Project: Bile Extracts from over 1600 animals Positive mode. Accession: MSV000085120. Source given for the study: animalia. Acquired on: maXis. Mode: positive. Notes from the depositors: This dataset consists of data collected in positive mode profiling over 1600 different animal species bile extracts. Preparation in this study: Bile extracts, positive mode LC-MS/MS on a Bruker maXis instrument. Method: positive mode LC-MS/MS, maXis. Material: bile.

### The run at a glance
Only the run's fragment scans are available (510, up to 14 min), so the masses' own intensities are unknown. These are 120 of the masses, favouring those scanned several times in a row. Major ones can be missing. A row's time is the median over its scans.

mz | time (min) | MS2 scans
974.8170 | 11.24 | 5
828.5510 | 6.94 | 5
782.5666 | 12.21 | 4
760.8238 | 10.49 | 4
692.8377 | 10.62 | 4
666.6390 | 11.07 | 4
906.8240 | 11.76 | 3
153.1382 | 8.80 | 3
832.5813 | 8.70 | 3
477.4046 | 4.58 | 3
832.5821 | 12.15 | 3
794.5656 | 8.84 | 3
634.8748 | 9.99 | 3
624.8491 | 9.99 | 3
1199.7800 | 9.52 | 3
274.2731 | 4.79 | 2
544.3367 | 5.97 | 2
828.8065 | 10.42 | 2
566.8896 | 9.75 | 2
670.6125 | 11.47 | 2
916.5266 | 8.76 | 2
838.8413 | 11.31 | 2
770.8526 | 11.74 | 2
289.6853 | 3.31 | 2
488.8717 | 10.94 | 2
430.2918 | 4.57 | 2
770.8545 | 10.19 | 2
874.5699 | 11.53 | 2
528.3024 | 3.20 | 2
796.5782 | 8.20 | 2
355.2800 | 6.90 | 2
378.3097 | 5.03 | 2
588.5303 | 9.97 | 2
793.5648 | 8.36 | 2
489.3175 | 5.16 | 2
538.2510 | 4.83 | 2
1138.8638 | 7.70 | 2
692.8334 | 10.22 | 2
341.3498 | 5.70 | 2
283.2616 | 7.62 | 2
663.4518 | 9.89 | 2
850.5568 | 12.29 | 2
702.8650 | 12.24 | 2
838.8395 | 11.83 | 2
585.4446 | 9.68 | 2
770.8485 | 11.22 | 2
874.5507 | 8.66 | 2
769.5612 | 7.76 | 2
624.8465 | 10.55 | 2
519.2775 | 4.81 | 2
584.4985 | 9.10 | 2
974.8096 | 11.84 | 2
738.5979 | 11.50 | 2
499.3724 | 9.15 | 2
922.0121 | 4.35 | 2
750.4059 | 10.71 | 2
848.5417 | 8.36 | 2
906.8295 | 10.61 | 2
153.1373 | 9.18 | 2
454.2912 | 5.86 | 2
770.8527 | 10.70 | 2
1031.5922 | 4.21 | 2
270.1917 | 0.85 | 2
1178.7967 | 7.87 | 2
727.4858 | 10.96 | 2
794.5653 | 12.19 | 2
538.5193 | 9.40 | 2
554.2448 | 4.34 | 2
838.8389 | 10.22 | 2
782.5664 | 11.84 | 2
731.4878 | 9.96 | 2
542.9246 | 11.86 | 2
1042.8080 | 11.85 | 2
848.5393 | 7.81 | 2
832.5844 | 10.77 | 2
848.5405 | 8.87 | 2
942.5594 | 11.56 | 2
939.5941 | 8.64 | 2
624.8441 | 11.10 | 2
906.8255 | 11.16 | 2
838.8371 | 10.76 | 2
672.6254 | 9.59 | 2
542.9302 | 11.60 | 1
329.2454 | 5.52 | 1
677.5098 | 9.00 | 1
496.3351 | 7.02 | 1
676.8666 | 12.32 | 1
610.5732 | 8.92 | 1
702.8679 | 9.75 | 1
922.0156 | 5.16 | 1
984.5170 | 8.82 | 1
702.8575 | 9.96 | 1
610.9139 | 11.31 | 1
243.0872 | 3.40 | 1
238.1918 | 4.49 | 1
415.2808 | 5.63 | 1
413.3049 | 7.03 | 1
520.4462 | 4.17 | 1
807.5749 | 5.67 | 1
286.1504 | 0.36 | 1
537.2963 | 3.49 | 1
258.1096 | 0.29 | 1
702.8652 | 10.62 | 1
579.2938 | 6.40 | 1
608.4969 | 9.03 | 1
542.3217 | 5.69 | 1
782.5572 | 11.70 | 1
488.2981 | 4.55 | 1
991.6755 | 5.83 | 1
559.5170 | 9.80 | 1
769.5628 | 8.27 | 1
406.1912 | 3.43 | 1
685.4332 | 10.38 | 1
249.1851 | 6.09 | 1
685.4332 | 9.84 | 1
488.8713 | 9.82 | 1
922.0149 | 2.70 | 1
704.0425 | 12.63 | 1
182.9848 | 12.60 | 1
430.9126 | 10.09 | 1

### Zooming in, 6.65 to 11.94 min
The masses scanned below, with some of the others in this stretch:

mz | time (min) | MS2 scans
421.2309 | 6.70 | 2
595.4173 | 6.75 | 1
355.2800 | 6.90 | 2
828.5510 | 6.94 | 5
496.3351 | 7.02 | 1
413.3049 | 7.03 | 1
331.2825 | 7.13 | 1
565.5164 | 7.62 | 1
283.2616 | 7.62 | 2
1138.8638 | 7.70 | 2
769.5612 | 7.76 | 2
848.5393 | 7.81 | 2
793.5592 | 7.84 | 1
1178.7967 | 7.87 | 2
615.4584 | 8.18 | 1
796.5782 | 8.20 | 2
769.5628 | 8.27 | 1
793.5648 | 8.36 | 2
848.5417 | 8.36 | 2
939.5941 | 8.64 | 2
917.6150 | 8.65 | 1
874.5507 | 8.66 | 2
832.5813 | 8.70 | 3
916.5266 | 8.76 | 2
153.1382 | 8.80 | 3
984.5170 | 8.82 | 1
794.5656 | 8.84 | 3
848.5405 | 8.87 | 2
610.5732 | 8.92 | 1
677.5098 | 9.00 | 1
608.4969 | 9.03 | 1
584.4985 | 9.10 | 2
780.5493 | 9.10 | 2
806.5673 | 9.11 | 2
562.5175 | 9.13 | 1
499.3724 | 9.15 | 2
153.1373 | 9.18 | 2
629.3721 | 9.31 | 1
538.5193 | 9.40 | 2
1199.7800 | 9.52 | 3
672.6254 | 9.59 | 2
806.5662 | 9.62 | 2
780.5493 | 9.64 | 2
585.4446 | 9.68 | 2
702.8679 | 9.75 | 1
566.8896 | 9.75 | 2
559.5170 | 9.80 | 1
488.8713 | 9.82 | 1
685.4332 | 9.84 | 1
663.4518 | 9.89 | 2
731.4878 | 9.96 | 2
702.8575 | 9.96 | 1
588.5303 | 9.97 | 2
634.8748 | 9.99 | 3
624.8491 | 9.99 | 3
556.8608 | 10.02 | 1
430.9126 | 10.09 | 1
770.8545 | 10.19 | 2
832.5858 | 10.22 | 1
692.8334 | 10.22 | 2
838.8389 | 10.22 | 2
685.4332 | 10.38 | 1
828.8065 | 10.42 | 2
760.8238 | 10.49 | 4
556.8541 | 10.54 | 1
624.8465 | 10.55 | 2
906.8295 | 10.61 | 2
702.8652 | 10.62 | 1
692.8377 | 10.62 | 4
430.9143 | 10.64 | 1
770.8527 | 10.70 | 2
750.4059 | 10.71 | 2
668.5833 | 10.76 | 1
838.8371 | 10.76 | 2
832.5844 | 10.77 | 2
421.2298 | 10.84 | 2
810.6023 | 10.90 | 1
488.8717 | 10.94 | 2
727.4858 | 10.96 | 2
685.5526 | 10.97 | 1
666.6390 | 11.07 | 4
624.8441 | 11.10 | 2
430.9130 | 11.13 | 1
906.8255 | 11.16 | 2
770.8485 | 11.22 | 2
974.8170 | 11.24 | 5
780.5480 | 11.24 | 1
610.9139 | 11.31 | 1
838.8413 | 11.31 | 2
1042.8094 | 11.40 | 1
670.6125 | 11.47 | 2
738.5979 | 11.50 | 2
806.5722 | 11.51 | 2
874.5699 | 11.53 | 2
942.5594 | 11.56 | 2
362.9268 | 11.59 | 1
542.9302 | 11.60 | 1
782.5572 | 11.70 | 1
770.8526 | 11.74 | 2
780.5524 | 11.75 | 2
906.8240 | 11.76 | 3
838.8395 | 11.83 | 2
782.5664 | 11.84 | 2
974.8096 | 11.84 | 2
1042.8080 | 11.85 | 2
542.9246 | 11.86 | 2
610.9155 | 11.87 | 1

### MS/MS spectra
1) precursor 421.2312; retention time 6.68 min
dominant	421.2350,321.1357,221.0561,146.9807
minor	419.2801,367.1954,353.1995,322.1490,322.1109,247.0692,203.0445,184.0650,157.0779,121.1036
C18H39NaO7P+; most likely C18H39O7P as [M+Na]+. No structure assigned.

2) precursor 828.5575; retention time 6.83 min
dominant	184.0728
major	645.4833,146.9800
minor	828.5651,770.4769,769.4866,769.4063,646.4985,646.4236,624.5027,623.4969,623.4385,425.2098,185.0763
Ion formula probably C48H79NO8P+. Class: Glycerophospholipids.
Fragment ions: 770.4769: C44H69NO8P+ loss of C4H10; 623.4385: C36H64O6P+; 184.0728: C5H15NO4P+

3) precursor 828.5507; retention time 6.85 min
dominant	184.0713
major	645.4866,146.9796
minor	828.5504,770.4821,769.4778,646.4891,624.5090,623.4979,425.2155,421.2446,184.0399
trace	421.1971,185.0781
C48H79NO8P+; most likely C48H78NO8P as [M+H]+. No structure assigned. Class: Glycerophospholipids.
Fragment ions: 828.5504: C48H79NO8P+ precursor; 769.4778: C45H70O8P+ loss of C3H9N; 184.0713: C5H15NO4P+; 184.0399: C11H6NO2+

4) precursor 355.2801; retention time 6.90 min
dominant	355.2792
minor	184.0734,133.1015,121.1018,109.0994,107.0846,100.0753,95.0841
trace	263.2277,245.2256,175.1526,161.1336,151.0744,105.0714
Low-mass fragments fit 121.1018 C9H13+.

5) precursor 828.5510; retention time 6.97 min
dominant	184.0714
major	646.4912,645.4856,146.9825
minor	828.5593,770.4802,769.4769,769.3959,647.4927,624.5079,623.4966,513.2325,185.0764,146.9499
Ion formula probably C46H80NNaO8P+. Class: Glycerophospholipids.
Fragment ions: 769.4769: C43H71NaO8P+ loss of C3H9N

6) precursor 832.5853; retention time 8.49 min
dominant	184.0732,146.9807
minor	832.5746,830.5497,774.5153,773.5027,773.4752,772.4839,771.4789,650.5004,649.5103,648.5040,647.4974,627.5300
C48H83NO8P+; most likely C48H82NO8P as [M+H]+. No structure assigned. Class: Glycerophospholipids.
Fragment ions: 832.5746: C48H83NO8P+ precursor; 773.5027: C45H74O8P+ loss of C3H9N; 648.5040: C39H71NO4P+

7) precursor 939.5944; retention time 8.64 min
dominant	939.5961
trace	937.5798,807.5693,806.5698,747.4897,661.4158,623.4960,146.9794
Ion formula probably C49H89NaO13P+. This scan alone may not settle the call.

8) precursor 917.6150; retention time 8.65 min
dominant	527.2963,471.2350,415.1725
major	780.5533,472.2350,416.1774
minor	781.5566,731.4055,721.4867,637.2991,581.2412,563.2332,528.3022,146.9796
[M+H]+ of C56H84O10; best candidate, uncertain: CC(C)(C)c1cc(CCC(=O)OCC(CO)(COC(=O)CCc2cc(C(C)(C)C)c(O)c(C(C)(C)C)c2)COC(=O)CCc2cc(C(C)(C)C)c(O)c(C(C)(C)C)c2)cc(C(C)(C)C)c1O. This scan alone may not settle the call.
Fragment ions: 731.4055: C44H59O9+; 721.4867: C41H69O10+; 637.2991: C36H45O10+; 581.2412: C32H37O10+; 527.2963: C31H43O7+
Structure candidates for C56H84O10 [M+H]+, most likely first: CC(C)(C)c1cc(CCC(=O)OCC(CO)(COC(=O)CCc2cc(C(C)(C)C)c(O)c(C(C)(C)C)c2)COC(=O)CCc2cc(C(C)(C)C)c(O)c(C(C)(C)C)c2)cc(C(C)(C)C)c1O 0.68; not listed 0.32

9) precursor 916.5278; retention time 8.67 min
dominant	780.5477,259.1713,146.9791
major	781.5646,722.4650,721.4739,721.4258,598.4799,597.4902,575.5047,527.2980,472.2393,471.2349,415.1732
Ion formula probably C46H78NO17+. This scan alone may not settle the call.
Fragment ions: 721.4739: C37H69O13+; 598.4799: C38H64NO4+; 597.4902: C39H65O4+; 575.5047: C37H67O4+; 472.2393: C19H38NO12+; 415.1732: C23H27O7+; 259.1713: C17H23O2+

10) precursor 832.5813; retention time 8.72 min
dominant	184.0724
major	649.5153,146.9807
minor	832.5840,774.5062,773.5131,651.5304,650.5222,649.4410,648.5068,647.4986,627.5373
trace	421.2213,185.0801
Ion formula probably C46H84NNaO8P+. Class: Glycerophospholipids.
Fragment ions: 832.5840: C46H84NNaO8P+ precursor; 774.5062: C42H74NNaO8P+ loss of C4H10; 773.5131: C43H75NaO8P+ loss of C3H9N; 185.0801: C9H13O4+; 146.9807: C2H5NaO4P+

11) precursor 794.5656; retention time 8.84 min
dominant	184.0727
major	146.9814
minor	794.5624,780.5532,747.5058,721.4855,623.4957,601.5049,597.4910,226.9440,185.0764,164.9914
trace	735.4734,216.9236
C45H81NO8P+; most likely C45H80NO8P as [M+H]+. No structure assigned. Class: Glycerophospholipids.
Fragment ions: 794.5624: C45H81NO8P+ precursor; 780.5532: C44H79NO8P+ loss of CH2; 721.4855: C41H70O8P+ loss of C4H11N; 597.4910: C39H65O4+; 184.0727: C5H15NO4P+

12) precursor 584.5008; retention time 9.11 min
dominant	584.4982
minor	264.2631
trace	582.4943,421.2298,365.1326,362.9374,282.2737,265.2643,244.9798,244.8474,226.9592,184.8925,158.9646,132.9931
Ion formula probably C38H66NO3+. This scan alone may not settle the call.

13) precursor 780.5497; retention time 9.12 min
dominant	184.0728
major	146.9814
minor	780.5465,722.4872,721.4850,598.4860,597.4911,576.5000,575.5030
Ion formula probably C42H80NNaO8P+. Class: Glycerophospholipids.
Fragment ions: 780.5465: C42H80NNaO8P+ precursor; 146.9814: C2H5NaO4P+

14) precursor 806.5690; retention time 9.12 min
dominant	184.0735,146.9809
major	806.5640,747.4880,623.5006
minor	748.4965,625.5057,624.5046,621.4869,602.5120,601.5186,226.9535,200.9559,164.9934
Ion formula probably C44H82NNaO8P+. Class: Glycerophospholipids.
Fragment ions: 806.5640: C44H82NNaO8P+ precursor; 747.4880: C41H73NaO8P+ loss of C3H9N; 146.9809: C2H5NaO4P+

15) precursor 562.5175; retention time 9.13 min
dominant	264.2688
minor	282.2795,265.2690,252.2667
The fragments point to ceramide: Cer 18:1;O2/18:2, C36H67NO3, [M+H]+. Double-bond positions are not determined.
Fragment ions: 282.2795: C18H36NO+; 264.2688: C18H34N+; 252.2667: C17H34N+

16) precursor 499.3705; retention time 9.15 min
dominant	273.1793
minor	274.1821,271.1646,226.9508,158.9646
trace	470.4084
Ion formula probably C30H52NaO4+.
Fragment ions: 273.1793: C16H26NaO2+; 271.1646: C16H24NaO2+
Structure candidates for C30H52O4 [M+Na]+, most likely first: CCC=CCC=CCC=CCCCCCC(=O)OC(CCCCCC)CCCCCCC(=O)O 0.16; 9-tetradecanoyloxyhexadeca-7,10,13-trienoic acid, CCC=CCC=CC(C=CCCCCCC(=O)O)OC(=O)CCCCCCCCCCCCC 0.04; not listed 0.80

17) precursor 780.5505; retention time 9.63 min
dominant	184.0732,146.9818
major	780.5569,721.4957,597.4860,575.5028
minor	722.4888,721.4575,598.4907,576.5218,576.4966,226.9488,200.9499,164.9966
Ion formula probably C44H79NO8P+. Class: Glycerophospholipids.
Fragment ions: 780.5569: C44H79NO8P+ precursor; 576.4966: C36H66NO4+; 575.5028: C37H67O4+

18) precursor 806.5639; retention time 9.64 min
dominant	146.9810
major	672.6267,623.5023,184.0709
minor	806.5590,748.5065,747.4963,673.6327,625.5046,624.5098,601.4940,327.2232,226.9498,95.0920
Ion formula probably C46H81NO8P+.

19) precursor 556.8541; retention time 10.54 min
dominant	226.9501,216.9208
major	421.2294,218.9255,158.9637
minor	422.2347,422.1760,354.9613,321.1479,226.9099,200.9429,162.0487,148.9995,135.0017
Reads as inorganic or metal-containing ion.

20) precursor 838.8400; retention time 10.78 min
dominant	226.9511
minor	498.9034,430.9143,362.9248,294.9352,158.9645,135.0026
Reads as salt cluster ion.

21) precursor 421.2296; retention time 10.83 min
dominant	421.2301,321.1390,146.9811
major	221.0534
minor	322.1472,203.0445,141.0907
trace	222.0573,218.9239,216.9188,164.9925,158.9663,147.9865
C18H39NaO7P+; most likely C18H39O7P as [M+Na]+. No structure assigned. Class: Organic phosphoric acids and derivatives.
Fragment ions: 421.2301: C18H39NaO7P+ precursor; 221.0534: C6H15NaO5P+; 146.9811: C2H5NaO4P+; 141.0907: C8H13O2+
Structure candidates for C18H39O7P [M+Na]+, most likely first: Tri(butoxyethyl)phosphate, CCCCOCCOP(=O)(OCCOCCCC)OCCOCCCC 0.17; not listed 0.83

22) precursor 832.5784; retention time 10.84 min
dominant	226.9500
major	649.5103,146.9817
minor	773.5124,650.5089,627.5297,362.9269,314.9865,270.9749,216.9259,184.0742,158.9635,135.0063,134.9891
Ion formula probably C46H84NNaO8P+. Another ion of the same compound would help confirm this.
Fragment ions: 773.5124: C43H75NaO8P+ loss of C3H9N; 146.9817: C2H5NaO4P+

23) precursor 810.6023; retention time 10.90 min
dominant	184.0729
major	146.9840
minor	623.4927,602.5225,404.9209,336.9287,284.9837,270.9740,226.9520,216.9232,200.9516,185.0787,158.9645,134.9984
Likely the lipid PC 38:4 (C46H84NO8P, [M+H]+).
Fragment ions: 602.5225: C35H73NO4P+; 184.0729: C5H15NO4P+; 146.9840: C4H4O4P+

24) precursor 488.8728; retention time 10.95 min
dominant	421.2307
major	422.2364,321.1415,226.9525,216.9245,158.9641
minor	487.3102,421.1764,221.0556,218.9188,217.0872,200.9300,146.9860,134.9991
Reads as inorganic or metal-containing ion.

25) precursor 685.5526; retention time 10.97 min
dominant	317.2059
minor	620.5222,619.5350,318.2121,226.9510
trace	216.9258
C45H74NaO3+; most likely C45H74O3 as [M+Na]+. No structure assigned. This scan alone may not settle the call.
Fragment ions: 619.5350: C41H72NaO2+ loss of C4H2O; 317.2059: C18H30NaO3+

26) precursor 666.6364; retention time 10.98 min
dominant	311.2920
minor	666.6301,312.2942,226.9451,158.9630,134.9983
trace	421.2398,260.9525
Ion formula probably C42H84NO4+.
Fragment ions: 666.6301: C42H84NO4+ precursor; 311.2920: C20H39O2+
Structure candidates for C42H84NO4 [M]+, most likely first: dimethylbis[2-(octadecanoyloxy)ethyl]azanium, CCCCCCCCCCCCCCCCCC(=O)OCC[N+](C)(C)CCOC(=O)CCCCCCCCCCCCCCCCC 0.54; not listed 0.46

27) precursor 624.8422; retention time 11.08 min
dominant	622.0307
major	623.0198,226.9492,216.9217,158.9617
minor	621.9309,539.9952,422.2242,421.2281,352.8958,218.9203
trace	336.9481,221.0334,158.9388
Reads as inorganic or metal-containing ion. This scan alone may not settle the call.

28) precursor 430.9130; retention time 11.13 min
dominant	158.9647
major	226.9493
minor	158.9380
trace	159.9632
Reads as salt cluster ion.

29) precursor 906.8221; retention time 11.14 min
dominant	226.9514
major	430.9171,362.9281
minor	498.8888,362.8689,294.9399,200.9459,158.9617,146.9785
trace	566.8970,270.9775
Reads as salt cluster ion.

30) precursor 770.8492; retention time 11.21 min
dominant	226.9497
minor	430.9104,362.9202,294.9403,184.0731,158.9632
Reads as salt cluster ion.

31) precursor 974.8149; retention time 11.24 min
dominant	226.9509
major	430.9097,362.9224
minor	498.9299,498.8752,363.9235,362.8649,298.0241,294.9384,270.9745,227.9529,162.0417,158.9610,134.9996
Ion formula probably C63H108NO6+. This scan alone may not settle the call. Much of the strong signal is not assigned to this ion.

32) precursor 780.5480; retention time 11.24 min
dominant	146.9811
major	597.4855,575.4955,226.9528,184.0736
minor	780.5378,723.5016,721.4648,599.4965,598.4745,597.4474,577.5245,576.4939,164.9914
Composition C44H79NO8P+; not identified further. Class: Glycerophospholipids.
Fragment ions: 723.5016: C41H72O8P+ loss of C3H7N; 577.5245: C34H74O4P+

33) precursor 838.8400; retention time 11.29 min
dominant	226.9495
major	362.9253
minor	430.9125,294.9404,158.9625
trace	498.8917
Reads as salt cluster ion.

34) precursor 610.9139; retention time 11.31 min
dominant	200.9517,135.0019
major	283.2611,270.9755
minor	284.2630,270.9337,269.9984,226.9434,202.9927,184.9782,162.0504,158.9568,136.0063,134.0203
Reads as inorganic or metal-containing ion. This scan alone may not settle the call.

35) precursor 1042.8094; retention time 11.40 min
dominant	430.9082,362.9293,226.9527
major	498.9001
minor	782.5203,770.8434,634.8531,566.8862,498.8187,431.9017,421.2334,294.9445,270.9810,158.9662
Probably not a sample metabolite as such: salt cluster ion, C15H13O28F3Na15+.

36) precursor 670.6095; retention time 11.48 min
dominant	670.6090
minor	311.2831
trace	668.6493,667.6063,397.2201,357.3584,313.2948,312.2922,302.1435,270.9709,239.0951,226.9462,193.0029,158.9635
Reads as inorganic or metal-containing ion. This scan alone may not settle the call.

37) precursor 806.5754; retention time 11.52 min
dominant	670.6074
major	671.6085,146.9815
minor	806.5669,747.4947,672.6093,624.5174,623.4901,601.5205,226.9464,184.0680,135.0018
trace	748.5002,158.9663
A weak lead: PC 38:6, C46H80NO8P, [M+H]+. This scan alone may not settle the call.
Fragment ions: 806.5669: C46H81NO8P+ precursor; 747.4947: C43H72O8P+ loss of C3H9N; 601.5205: C39H69O4+

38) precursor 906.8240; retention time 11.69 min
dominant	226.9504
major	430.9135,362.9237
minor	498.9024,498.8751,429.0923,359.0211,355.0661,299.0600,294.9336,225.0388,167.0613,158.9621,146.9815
Reads as salt cluster ion. This scan alone may not settle the call.

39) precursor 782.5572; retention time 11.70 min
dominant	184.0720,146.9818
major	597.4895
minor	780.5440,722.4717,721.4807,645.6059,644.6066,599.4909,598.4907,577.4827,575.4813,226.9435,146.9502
Ion formula probably C42H82NNaO8P+. Class: Glycerophospholipids. This scan alone may not settle the call.
Fragment ions: 146.9818: C2H5NaO4P+

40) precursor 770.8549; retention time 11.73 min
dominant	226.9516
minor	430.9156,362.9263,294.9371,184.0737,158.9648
Reads as salt cluster ion.

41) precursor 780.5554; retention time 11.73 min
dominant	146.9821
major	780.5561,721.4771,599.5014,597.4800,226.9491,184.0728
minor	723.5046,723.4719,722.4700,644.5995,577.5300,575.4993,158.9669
Likely the lipid PC 36:5 (C44H78NO8P, [M+H]+).
Fragment ions: 780.5561: C44H79NO8P+ precursor; 722.4700: C40H69NO8P+ loss of C4H10; 721.4771: C41H70O8P+ loss of C3H9N; 644.5995: C42H78NO3+; 599.5014: C39H67O4+; 184.0728: C5H15NO4P+; 158.9669: CH4O7P+; 146.9821: C4H4O4P+

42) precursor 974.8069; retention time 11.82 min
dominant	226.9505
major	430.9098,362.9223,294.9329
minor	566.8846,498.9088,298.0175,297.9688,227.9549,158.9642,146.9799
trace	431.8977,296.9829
Reads as salt cluster ion. This scan alone may not settle the call.

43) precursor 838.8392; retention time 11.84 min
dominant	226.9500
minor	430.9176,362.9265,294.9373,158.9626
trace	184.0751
Reads as salt cluster ion.

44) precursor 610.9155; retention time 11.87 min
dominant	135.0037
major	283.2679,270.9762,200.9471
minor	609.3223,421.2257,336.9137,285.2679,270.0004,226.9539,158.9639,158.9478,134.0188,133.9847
Reads as inorganic or metal-containing ion. This scan alone may not settle the call.

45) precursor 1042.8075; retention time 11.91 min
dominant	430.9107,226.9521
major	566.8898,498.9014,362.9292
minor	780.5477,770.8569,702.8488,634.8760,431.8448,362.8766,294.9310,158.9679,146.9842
Reads as salt cluster ion.

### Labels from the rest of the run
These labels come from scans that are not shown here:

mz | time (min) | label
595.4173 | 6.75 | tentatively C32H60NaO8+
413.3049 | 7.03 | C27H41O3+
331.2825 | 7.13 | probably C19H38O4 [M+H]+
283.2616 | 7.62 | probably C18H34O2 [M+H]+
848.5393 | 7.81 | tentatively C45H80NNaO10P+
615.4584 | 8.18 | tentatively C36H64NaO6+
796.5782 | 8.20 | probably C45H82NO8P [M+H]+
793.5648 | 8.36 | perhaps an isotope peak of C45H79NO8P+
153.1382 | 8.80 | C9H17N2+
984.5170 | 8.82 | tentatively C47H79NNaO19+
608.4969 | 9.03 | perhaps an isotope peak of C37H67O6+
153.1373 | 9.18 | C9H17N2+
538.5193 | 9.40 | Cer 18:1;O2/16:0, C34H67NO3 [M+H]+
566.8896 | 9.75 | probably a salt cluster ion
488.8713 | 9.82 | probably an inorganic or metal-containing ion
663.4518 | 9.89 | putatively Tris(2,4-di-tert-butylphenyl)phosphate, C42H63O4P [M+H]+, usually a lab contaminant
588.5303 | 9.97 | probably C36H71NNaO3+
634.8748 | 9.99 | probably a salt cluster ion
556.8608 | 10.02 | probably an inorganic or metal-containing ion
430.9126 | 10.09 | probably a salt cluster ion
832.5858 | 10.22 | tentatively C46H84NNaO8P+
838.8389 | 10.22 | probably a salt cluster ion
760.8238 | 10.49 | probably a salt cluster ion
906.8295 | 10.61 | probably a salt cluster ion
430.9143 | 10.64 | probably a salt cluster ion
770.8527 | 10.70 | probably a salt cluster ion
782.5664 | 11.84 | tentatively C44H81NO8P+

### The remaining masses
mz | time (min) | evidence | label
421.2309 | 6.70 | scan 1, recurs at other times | probably C18H39O7P [M+Na]+ (perhaps background, or a peak's tail)
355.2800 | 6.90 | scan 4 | unlabelled
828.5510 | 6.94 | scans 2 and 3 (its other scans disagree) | probably C48H78NO8P [M+H]+
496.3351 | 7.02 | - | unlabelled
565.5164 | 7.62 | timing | probably [2M+H]+ of the molecule that gives 283.2616 (C18H34O2)
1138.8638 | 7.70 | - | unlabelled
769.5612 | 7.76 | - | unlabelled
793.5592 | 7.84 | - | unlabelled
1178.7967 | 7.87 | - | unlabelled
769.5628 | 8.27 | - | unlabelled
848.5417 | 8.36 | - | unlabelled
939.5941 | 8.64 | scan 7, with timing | tentatively C49H89NaO13P+, though it may just be [M+Na]+ of the molecule that gives 917.6150 (C56H84O10), usually a lab contaminant
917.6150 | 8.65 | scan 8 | tentatively CC(C)(C)c1cc(CCC(=O)OCC(CO)(COC(=O)CCc2cc(C(C)(C)C)c(O)c(C(C)(C)C)c2)COC(=O)CCc2cc(C(C)(C)C)c(O)c(C(C)(C)C)c2)cc(C(C)(C)C)c1O, C56H84O10 [M+H]+, usually a lab contaminant
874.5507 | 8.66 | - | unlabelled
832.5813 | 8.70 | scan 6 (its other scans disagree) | probably C48H82NO8P [M+H]+
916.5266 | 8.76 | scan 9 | tentatively C46H78NO17+
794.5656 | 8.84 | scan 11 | probably C45H80NO8P [M+H]+
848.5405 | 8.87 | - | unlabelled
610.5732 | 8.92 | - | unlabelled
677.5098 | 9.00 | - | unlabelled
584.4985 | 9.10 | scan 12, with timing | tentatively C38H66NO3+, though it may just be [M+Na]+ of the molecule that gives 562.5175 (Cer 18:1;O2/18:2)
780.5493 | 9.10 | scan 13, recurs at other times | tentatively C42H80NNaO8P+ (perhaps background, or a peak's tail)
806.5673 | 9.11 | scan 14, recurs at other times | tentatively C44H82NNaO8P+ (perhaps background, or a peak's tail)
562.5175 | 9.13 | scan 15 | Cer 18:1;O2/18:2, C36H67NO3 [M+H]+
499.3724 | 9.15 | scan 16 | tentatively C30H52NaO4+
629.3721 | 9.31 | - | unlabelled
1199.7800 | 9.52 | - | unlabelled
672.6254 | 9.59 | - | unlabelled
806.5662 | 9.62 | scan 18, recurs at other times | tentatively C46H81NO8P+ (perhaps background, or a peak's tail)
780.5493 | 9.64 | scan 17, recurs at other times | tentatively C44H79NO8P+ (perhaps background, or a peak's tail)
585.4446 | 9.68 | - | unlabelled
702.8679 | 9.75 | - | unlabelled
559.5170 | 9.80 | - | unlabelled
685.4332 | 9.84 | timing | probably [M+Na]+ of the molecule that gives 663.4518 (putatively Tris(2,4-di-tert-butylphenyl)phosphate), usually a lab contaminant
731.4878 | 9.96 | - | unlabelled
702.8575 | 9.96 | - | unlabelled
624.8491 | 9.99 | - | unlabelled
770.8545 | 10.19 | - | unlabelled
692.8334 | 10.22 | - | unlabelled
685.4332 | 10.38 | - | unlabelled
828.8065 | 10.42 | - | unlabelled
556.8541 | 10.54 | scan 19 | probably an inorganic or metal-containing ion
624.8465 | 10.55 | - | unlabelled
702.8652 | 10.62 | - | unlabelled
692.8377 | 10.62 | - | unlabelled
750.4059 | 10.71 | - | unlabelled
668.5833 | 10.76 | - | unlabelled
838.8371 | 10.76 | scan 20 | probably a salt cluster ion
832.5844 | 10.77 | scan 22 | tentatively C46H84NNaO8P+
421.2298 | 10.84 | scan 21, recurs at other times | probably C18H39O7P [M+Na]+ (perhaps background, or a peak's tail)
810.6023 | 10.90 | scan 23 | likely PC 38:4, C46H84NO8P [M+H]+
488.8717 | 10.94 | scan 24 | probably an inorganic or metal-containing ion
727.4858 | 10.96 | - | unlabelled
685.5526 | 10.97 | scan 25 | probably C45H74O3 [M+Na]+
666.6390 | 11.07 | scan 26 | tentatively C42H84NO4+
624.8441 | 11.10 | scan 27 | probably an inorganic or metal-containing ion
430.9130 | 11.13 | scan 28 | probably a salt cluster ion
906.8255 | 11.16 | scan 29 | probably a salt cluster ion
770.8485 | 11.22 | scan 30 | probably a salt cluster ion
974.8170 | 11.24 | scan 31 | tentatively C63H108NO6+ (the spectrum may be mixed)
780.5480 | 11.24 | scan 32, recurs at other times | C44H79NO8P+ (perhaps background, or a peak's tail)
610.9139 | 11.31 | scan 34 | probably an inorganic or metal-containing ion
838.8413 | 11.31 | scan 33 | probably a salt cluster ion
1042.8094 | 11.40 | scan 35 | probably a salt cluster ion
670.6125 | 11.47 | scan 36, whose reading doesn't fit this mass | unlabelled
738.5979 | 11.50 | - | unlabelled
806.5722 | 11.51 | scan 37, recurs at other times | tentatively PC 38:6, C46H80NO8P [M+H]+ (perhaps background, or a peak's tail)
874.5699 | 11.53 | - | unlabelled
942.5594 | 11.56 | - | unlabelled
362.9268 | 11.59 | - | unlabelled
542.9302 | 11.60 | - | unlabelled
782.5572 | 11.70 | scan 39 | tentatively C42H82NNaO8P+
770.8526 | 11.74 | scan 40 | probably a salt cluster ion
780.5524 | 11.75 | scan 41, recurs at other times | likely PC 36:5, C44H78NO8P [M+H]+ (perhaps background, or a peak's tail)
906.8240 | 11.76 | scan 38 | probably a salt cluster ion
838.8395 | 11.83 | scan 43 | probably a salt cluster ion
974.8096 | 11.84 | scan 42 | probably a salt cluster ion
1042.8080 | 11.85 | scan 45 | probably a salt cluster ion
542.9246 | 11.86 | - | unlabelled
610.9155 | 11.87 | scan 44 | probably an inorganic or metal-containing ion

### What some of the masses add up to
- At 7.62 min, 2 masses probably come from one molecule, C18H34O2: 283.2616 [M+H]+ and 565.5164 [2M+H]+.
- At 9.89 min, 2 masses probably come from one molecule, putatively Tris(2,4-di-tert-butylphenyl)phosphate (C42H63O4P), usually a lab contaminant: 663.4518 [M+H]+ and 685.4332 [M+Na]+.